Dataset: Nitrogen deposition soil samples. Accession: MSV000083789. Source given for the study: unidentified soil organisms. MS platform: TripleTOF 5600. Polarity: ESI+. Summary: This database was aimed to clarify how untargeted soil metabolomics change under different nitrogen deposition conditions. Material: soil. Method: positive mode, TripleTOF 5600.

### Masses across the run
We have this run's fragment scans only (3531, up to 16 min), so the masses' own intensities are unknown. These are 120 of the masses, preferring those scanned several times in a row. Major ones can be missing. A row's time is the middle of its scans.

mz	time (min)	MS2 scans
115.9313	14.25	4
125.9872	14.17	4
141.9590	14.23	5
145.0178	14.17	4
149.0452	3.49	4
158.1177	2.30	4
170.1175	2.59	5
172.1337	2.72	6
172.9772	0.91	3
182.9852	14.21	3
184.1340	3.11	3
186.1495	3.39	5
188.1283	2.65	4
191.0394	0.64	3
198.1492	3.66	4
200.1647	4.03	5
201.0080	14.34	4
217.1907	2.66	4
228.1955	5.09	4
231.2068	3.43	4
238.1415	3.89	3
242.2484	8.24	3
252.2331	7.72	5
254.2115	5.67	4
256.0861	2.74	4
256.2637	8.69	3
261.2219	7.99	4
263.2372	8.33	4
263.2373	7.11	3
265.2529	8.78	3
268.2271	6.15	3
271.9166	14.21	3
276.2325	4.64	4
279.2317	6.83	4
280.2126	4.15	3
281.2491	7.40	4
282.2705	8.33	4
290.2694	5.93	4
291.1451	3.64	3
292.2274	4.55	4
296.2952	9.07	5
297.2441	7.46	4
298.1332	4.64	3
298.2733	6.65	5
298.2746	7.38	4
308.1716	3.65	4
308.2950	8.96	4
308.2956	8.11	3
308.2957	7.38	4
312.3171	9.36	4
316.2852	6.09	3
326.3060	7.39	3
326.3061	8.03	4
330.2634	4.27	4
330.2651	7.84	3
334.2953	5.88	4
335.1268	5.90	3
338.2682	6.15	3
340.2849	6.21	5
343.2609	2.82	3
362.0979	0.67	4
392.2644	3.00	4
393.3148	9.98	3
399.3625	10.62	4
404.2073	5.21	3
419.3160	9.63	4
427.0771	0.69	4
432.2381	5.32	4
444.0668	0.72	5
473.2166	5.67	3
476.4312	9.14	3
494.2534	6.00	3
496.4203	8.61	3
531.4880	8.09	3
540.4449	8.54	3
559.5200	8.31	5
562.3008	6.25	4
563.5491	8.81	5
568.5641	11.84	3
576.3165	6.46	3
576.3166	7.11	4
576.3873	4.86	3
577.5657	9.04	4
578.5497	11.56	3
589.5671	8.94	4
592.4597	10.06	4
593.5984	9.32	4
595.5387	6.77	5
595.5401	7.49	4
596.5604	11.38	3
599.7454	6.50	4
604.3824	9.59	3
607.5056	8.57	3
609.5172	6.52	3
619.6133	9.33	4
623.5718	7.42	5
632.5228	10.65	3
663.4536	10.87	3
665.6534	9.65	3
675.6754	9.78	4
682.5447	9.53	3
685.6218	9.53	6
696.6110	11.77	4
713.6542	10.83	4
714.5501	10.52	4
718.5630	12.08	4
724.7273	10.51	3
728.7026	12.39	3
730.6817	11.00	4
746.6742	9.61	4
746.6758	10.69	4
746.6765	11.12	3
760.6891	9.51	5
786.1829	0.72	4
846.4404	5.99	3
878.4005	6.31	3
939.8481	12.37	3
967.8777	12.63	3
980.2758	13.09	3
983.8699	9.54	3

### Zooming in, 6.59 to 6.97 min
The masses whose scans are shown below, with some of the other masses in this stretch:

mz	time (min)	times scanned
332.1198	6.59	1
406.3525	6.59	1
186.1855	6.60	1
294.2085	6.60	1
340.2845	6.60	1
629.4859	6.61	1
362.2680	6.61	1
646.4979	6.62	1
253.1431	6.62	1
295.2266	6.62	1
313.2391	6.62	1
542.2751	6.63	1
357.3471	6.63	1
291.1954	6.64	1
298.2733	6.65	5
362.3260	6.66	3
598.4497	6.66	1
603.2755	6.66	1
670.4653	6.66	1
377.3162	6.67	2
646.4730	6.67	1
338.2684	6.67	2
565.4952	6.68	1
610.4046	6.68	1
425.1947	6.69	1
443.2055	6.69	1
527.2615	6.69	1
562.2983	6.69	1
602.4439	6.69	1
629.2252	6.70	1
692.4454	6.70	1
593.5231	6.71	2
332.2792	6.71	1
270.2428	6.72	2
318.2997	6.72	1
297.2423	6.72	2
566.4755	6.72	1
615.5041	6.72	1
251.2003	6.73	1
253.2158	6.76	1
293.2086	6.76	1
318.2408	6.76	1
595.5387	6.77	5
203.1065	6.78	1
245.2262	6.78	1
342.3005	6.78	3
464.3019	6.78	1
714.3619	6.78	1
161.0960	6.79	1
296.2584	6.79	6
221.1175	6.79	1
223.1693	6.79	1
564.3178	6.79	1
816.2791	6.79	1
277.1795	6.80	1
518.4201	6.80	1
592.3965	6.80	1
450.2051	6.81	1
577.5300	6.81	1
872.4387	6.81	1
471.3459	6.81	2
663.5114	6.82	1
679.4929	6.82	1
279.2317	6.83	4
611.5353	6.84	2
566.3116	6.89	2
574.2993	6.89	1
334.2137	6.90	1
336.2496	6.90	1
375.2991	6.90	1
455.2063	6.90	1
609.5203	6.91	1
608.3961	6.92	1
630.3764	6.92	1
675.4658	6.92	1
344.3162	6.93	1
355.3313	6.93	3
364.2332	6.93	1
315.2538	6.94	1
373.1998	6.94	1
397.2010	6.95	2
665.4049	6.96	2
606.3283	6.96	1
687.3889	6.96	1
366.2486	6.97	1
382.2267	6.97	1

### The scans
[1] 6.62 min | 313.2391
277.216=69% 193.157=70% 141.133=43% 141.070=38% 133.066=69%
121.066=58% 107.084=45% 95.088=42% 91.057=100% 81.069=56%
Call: Ion formula probably C18H33O4+. Much of the strong signal is not assigned to this ion.

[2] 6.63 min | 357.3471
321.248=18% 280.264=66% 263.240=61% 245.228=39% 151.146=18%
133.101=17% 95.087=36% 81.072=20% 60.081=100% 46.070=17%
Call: Ion formula probably C21H45N2O2+. A better scan would help confirm this.
Peak assignments:
- 60.081 = C3H10N+
- 95.087 = C7H11+
- 133.101 = C10H13+
- 280.264 = C18H34NO+

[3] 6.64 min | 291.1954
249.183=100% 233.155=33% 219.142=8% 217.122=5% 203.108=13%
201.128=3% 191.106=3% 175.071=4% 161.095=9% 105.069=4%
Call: Ion formula C18H27O3+; adduct and structure open. A better scan would help confirm this.

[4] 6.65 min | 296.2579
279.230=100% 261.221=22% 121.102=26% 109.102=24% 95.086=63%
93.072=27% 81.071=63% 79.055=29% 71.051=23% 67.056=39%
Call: Ion formula C18H34NO2+; adduct and structure open.
Peak assignments:
- 79.055 = C6H7+
- 81.071 = C6H9+
- 95.086 = C7H11+
- 109.102 = C8H13+
- 121.102 = C9H13+
- 261.221 = C18H29O+ (H2O + NH3 lost)

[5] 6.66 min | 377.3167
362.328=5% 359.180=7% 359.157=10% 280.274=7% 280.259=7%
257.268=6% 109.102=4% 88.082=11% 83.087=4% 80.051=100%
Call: Ion formula C23H41N2O2+; adduct and structure open. A better scan would help confirm this. Much of the strong signal is not assigned to this ion.

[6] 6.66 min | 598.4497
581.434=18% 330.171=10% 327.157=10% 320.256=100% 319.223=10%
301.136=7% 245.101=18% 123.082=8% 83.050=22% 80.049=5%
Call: By mass alone: 83.050 C5H7O+, 80.049 C5H6N+. No formula scored well. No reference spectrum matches.

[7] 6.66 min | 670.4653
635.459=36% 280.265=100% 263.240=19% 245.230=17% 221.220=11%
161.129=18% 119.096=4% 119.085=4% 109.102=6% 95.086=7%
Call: By mass alone: 109.102 C8H13+, 95.086 C7H11+. No formula scored well. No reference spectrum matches.

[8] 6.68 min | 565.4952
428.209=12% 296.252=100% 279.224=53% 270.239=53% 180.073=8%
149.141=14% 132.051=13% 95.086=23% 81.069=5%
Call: By mass alone: 149.141 C5H17N4O+, 95.086 C7H11+. No formula scored well. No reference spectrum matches.

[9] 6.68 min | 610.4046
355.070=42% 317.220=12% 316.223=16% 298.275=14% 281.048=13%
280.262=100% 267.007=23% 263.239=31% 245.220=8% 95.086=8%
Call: By mass alone: 95.086 C7H11+. No formula scored well. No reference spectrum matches.

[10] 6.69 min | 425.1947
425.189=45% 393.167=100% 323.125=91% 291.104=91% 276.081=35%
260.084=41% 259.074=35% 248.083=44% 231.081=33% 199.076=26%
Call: Ion formula C25H29O6+; adduct and structure open. A better scan would help confirm this.

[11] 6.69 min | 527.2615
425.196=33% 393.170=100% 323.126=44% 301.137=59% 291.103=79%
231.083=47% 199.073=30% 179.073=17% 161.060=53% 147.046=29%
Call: Tentatively COc1cc(C2Oc3c(OC)cc(C=CCOC(=O)CC(C)C)cc3C2COC(=O)CC(C)C)ccc1O or a related isomer (C30H38O8, [M+H]+). A better scan would help confirm this.
Peak assignments:
- 147.046 = C9H7O2+
- 161.060 = C10H9O2+
- 291.103 = C19H15O3+
- 393.170 = C24H25O5+
- 425.196 = C25H29O6+
Chance of each structure for C30H38O8 [M+H]+:
- 31% COc1cc(C2Oc3c(OC)cc(C=CCOC(=O)CC(C)C)cc3C2COC(=O)CC(C)C)ccc1O
- 69% none of these

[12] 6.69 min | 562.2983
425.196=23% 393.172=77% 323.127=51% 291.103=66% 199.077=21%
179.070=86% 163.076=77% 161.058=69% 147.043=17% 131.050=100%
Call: Tentatively COc1cc(C(O)C(COC(=O)CC(C)C)Oc2ccc(C=CCOC(=O)CC(C)C)cc2OC)ccc1O or a related isomer (C30H40O9, [M+NH4]+).
Peak assignments:
- 131.050 = C9H7O+
- 147.043 = C9H7O2+
- 163.076 = C10H11O2+
- 179.070 = C10H11O3+
- 199.077 = C13H11O2+
- 291.103 = C19H15O3+
Chance of each structure for C30H40O9 [M+NH4]+:
- 41% COc1cc(C(O)C(COC(=O)CC(C)C)Oc2ccc(C=CCOC(=O)CC(C)C)cc2OC)ccc1O
- 59% none of these

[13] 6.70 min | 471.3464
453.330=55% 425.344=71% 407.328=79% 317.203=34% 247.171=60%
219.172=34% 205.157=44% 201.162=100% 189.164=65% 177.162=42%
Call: Ion formula C30H47O4+; adduct and structure open.

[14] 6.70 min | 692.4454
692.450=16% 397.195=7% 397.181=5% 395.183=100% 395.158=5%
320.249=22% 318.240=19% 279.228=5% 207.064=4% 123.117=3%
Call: Candidate ion formulas, none certain: C35H63N3NaO9+ 0.09. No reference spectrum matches.

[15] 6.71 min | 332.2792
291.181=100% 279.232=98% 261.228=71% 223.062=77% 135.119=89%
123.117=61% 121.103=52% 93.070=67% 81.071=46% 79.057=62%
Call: Ion formula probably C18H38NO4+. Much of the strong signal is not assigned to this ion.

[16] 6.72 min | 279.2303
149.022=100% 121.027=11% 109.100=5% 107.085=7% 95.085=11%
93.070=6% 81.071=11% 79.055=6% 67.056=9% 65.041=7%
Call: Ion formula C18H31O2+; adduct and structure open. Much of the strong signal is not assigned to this ion.

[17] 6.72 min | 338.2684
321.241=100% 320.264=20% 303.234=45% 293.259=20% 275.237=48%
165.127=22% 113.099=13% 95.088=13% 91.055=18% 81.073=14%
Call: Ion formula C20H36NO3+; adduct and structure open. A better scan would help confirm this.
Peak assignments:
- 91.055 = C7H7+
- 165.127 = C11H17O+
- 275.237 = C19H31O+ (CH5NO2 lost)
- 303.234 = C20H31O2+ (H2O + NH3 lost)
- 321.241 = C20H33O3+ (NH3 lost)

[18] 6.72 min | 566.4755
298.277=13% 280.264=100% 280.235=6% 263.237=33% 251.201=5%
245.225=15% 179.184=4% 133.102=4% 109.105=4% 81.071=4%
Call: Ion formula probably C34H64NO5+.
Peak assignments:
- 81.071 = C6H9+
- 133.102 = C10H13+
- 251.201 = C16H27O2+
- 263.237 = C18H31O+
- 280.264 = C18H34NO+
- 298.277 = C18H36NO2+

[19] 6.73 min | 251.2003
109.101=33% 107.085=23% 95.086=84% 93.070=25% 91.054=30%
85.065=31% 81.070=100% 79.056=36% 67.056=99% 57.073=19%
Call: Ion formula C16H27O2+; adduct and structure open. Class: Fatty Acyls.
Peak assignments:
- 67.056 = C5H7+
- 81.070 = C6H9+
- 85.065 = C5H9O+
- 91.054 = C7H7+
- 93.070 = C7H9+
- 95.086 = C7H11+
- 107.085 = C8H11+
- 109.101 = C8H13+

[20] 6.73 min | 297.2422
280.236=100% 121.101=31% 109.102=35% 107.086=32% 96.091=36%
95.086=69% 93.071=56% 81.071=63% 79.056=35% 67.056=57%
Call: Ion formula C18H33O3+; adduct and structure open.

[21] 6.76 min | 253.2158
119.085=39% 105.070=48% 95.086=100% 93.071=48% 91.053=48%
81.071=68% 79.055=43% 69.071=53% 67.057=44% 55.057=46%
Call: Ion formula C16H29O2+; adduct and structure open.
Peak assignments:
- 69.071 = C5H9+
- 79.055 = C6H7+
- 81.071 = C6H9+
- 91.053 = C7H7+
- 95.086 = C7H11+
- 105.070 = C8H9+
- 119.085 = C9H11+

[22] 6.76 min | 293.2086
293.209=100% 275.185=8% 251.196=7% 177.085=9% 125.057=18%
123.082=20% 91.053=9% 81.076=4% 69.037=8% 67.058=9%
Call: No formula scored well. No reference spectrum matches.

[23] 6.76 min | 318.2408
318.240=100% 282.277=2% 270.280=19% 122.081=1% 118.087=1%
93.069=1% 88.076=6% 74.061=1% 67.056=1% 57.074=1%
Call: Ion formula C18H33NNaO2+; adduct and structure open. This ion alone may not settle the call.

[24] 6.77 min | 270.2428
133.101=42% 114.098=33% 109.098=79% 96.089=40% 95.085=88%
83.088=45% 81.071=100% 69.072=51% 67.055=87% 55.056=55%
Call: Ion formula C16H32NO2+; adduct and structure open. Much of the strong signal is not assigned to this ion.

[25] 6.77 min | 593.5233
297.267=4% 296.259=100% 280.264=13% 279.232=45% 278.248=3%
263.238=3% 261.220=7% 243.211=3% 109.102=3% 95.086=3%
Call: Candidate ion formulas, none certain: C36H69N2O4+ 0.24. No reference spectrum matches.

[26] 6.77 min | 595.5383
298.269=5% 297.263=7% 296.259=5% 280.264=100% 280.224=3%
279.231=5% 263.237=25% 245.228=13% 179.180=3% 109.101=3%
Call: Ion formula probably C36H71N2O4+.
Peak assignments:
- 245.228 = C18H29+
- 263.237 = C18H31O+
- 279.231 = C18H31O2+
- 280.264 = C18H34NO+
- 296.259 = C18H34NO2+

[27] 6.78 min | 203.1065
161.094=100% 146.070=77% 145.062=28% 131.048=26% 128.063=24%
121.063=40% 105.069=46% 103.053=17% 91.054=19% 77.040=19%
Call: Ion formula C13H15O2+; adduct and structure open. This ion alone may not settle the call. Much of the strong signal is not assigned to this ion.

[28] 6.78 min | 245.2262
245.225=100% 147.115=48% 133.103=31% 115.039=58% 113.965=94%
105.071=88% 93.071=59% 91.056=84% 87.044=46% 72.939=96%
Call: Ion formula probably C18H29+. Much of the strong signal is not assigned to this ion.

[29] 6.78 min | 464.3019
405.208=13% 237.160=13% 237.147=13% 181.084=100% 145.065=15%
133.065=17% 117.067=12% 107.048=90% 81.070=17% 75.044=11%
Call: Ion formula C26H42NO6+; adduct and structure open.
Peak assignments:
- 75.044 = C3H7O2+
- 81.070 = C6H9+
- 107.048 = C7H7O+
- 133.065 = C9H9O+
- 145.065 = C10H9O+

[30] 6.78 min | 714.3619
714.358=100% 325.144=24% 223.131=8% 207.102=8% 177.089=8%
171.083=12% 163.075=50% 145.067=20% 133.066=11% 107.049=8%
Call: C39H46F2N7O4+ fits the precursor's mass; [M+H]+ of C39H45F2N7O4. Structure not assigned.
Peak assignments:
- 107.049 = C7H7O+
- 145.067 = C7H10FO2+
- 714.358 = C39H46F2N7O4+ precursor

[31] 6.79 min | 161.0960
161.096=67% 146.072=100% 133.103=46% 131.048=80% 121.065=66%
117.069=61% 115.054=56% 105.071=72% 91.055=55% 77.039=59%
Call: Ion formula C11H13O+; adduct and structure open.
Peak assignments:
- 77.039 = C6H5+ (C5H8O lost)
- 91.055 = C7H7+ (C4H6O lost)
- 105.071 = C8H9+ (C3H4O lost)
- 115.054 = C9H7+ (C2H6O lost)
- 117.069 = C9H9+ (C2H4O lost)
- 121.065 = C8H9O+ (C3H4 lost)
- 131.048 = C9H7O+ (C2H6 lost)
- 146.072 = C10H10O+•
- 161.096 = C11H13O+ precursor

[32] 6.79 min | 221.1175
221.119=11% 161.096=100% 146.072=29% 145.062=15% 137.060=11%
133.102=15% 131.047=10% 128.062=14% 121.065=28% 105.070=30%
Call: Ion formula C13H17O3+; adduct and structure open.
Peak assignments:
- 105.070 = C8H9+
- 121.065 = C8H9O+
- 128.062 = C10H8+•
- 133.102 = C10H13+ (C3H4O3 lost)
- 137.060 = C8H9O2+ (C5H8O lost)
- 146.072 = C10H10O+•
- 161.096 = C11H13O+ (C2H4O2 lost)
- 221.119 = C13H17O3+ precursor

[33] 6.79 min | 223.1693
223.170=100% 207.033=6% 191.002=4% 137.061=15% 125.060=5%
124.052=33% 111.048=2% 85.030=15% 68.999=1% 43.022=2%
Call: Ion C14H23O2+, likely [M+H]+ of C14H22O2; structure open.
Peak assignments:
- 85.030 = C4H5O2+
- 124.052 = C7H8O2+•
- 125.060 = C7H9O2+ (C7H14 lost)
- 137.061 = C8H9O2+ (C6H14 lost)
- 223.170 = C14H23O2+ precursor

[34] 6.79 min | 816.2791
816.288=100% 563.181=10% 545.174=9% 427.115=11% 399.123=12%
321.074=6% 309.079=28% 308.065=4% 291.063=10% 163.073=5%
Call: Ion formula probably C50H42NO10+.
Peak assignments:
- 321.074 = C19H13O5+
- 399.123 = C25H19O5+
- 545.174 = C38H25O4+
- 563.181 = C30H29NO10+•
- 816.288 = C50H42NO10+ precursor

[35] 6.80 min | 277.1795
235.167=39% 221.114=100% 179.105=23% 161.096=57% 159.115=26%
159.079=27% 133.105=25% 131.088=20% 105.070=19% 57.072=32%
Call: Ion formula C17H25O3+; adduct and structure open. A better scan would help confirm this.

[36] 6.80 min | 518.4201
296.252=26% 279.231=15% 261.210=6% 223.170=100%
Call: Ion formula probably C32H56NO4+.
Peak assignments:
- 223.170 = C14H23O2+
- 279.231 = C18H31O2+
- 296.252 = C22H32+•
Chance of each structure for C32H52O4 [M+NH4]+:
- 11% COC(C=C(C)C)CC(C)C1CCC2(C)C3C=CC45OC(OC)C3(CCC12C)C4CCC(O)C5(C)C
- 89% none of these

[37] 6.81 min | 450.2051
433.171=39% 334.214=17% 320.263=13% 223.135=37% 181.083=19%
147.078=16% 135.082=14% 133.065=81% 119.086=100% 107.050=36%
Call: By mass alone: 119.086 C9H11+, 107.050 C7H7O+. Candidate ion formulas, none certain: C22H32N3O5S+ 0.11. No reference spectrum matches.

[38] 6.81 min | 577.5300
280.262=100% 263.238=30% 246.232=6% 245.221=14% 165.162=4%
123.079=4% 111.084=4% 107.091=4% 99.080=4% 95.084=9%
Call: Ion formula probably C36H69N2O3+.

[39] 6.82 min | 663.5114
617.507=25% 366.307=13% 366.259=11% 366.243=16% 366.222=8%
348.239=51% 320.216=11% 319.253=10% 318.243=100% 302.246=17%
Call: Neutral losses: CH2O2 to 617.507. Candidate ion formulas, none certain: C42H67N2O4+ 0.42. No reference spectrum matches.

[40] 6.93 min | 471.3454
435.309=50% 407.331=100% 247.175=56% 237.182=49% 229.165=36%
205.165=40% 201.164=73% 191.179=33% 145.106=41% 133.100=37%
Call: Neutral losses: CH2O2 + H2O to 407.331. No formula scored well. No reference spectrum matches.

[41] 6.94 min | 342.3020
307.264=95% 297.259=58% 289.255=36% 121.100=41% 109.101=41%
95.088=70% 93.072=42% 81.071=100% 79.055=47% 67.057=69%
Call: Ion formula C20H40NO3+; adduct and structure open. A better scan would help confirm this.
Peak assignments:
- 79.055 = C6H7+
- 81.071 = C6H9+
- 109.101 = C8H13+
- 121.100 = C9H13+
- 289.255 = C20H33O+ (2 H2O + NH3 lost)
- 307.264 = C20H35O2+ (H2O + NH3 lost)

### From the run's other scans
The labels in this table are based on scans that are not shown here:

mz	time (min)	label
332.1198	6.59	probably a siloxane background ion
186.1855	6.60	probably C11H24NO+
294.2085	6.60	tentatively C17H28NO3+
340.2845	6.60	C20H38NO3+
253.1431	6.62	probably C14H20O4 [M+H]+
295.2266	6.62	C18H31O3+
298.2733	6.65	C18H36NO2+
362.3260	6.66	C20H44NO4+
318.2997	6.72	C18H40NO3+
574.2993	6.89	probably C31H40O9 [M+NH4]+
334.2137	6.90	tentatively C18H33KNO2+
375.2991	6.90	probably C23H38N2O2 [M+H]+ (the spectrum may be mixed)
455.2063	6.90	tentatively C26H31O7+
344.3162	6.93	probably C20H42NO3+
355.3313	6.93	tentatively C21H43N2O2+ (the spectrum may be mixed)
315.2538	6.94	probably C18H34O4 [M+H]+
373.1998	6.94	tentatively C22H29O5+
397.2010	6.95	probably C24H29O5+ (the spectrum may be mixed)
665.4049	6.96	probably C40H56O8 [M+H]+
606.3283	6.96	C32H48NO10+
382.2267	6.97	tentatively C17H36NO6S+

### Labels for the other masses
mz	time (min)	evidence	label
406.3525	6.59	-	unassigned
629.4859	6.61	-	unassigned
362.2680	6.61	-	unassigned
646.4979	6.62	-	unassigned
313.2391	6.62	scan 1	tentatively C18H33O4+ (the spectrum may be mixed)
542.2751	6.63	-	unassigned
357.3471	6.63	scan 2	tentatively C21H45N2O2+
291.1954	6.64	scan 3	probably C18H27O3+
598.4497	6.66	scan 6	unassigned
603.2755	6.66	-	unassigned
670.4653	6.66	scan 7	unassigned
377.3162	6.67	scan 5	probably C23H41N2O2+ (the spectrum may be mixed)
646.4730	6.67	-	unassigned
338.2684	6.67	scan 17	probably C20H36NO3+
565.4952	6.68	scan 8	unassigned
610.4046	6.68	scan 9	unassigned
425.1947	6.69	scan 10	probably C25H29O6+
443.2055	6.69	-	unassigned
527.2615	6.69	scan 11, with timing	tentatively COc1cc(C2Oc3c(OC)cc(C=CCOC(=O)CC(C)C)cc3C2COC(=O)CC(C)C)ccc1O or an isomer, C30H38O8 [M+H]+, though it may just be [M+H-H2O]+ of the molecule that gives 562.2983 (C30H40O9)
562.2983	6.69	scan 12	tentatively COc1cc(C(O)C(COC(=O)CC(C)C)Oc2ccc(C=CCOC(=O)CC(C)C)cc2OC)ccc1O or an isomer, C30H40O9 [M+NH4]+
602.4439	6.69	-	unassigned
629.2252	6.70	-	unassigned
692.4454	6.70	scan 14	unassigned
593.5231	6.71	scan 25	unassigned
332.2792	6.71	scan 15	tentatively C18H38NO4+ (the spectrum may be mixed)
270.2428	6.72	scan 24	probably C16H32NO2+ (the spectrum may be mixed)
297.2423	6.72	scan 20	probably C18H33O3+
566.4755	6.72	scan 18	tentatively C34H64NO5+
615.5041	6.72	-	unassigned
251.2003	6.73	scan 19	C16H27O2+
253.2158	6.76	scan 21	C16H29O2+
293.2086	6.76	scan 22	unassigned
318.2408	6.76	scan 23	probably C18H33NNaO2+
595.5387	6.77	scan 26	tentatively C36H71N2O4+
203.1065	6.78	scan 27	probably C13H15O2+ (the spectrum may be mixed)
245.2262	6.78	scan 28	tentatively C18H29+ (the spectrum may be mixed)
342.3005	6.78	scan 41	probably C20H40NO3+
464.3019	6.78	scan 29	C26H42NO6+
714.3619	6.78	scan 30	probably C39H45F2N7O4 [M+H]+
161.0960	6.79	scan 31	C11H13O+
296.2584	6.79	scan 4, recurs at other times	C18H34NO2+ (perhaps background, or a peak's tail)
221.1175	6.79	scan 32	C13H17O3+
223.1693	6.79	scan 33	probably C14H22O2 [M+H]+
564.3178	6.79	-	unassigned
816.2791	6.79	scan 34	tentatively C50H42NO10+
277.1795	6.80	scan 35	probably C17H25O3+
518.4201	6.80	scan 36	tentatively C32H56NO4+
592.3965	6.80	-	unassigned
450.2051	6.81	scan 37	unassigned
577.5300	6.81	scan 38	tentatively C36H69N2O3+
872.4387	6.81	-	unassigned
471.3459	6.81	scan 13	probably C30H47O4+
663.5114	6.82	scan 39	unassigned
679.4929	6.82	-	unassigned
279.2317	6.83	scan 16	probably C18H31O2+ (the spectrum may be mixed)
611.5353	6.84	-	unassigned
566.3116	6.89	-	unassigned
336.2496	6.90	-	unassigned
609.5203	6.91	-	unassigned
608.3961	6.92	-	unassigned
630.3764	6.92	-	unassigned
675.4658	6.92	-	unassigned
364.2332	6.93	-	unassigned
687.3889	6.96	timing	probably [M+Na]+ of the molecule that gives 665.4049 (C40H56O8)
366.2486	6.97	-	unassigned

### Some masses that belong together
- At 6.96 min, 2 masses probably come from one molecule, C40H56O8: 665.4049 [M+H]+ and 687.3889 [M+Na]+.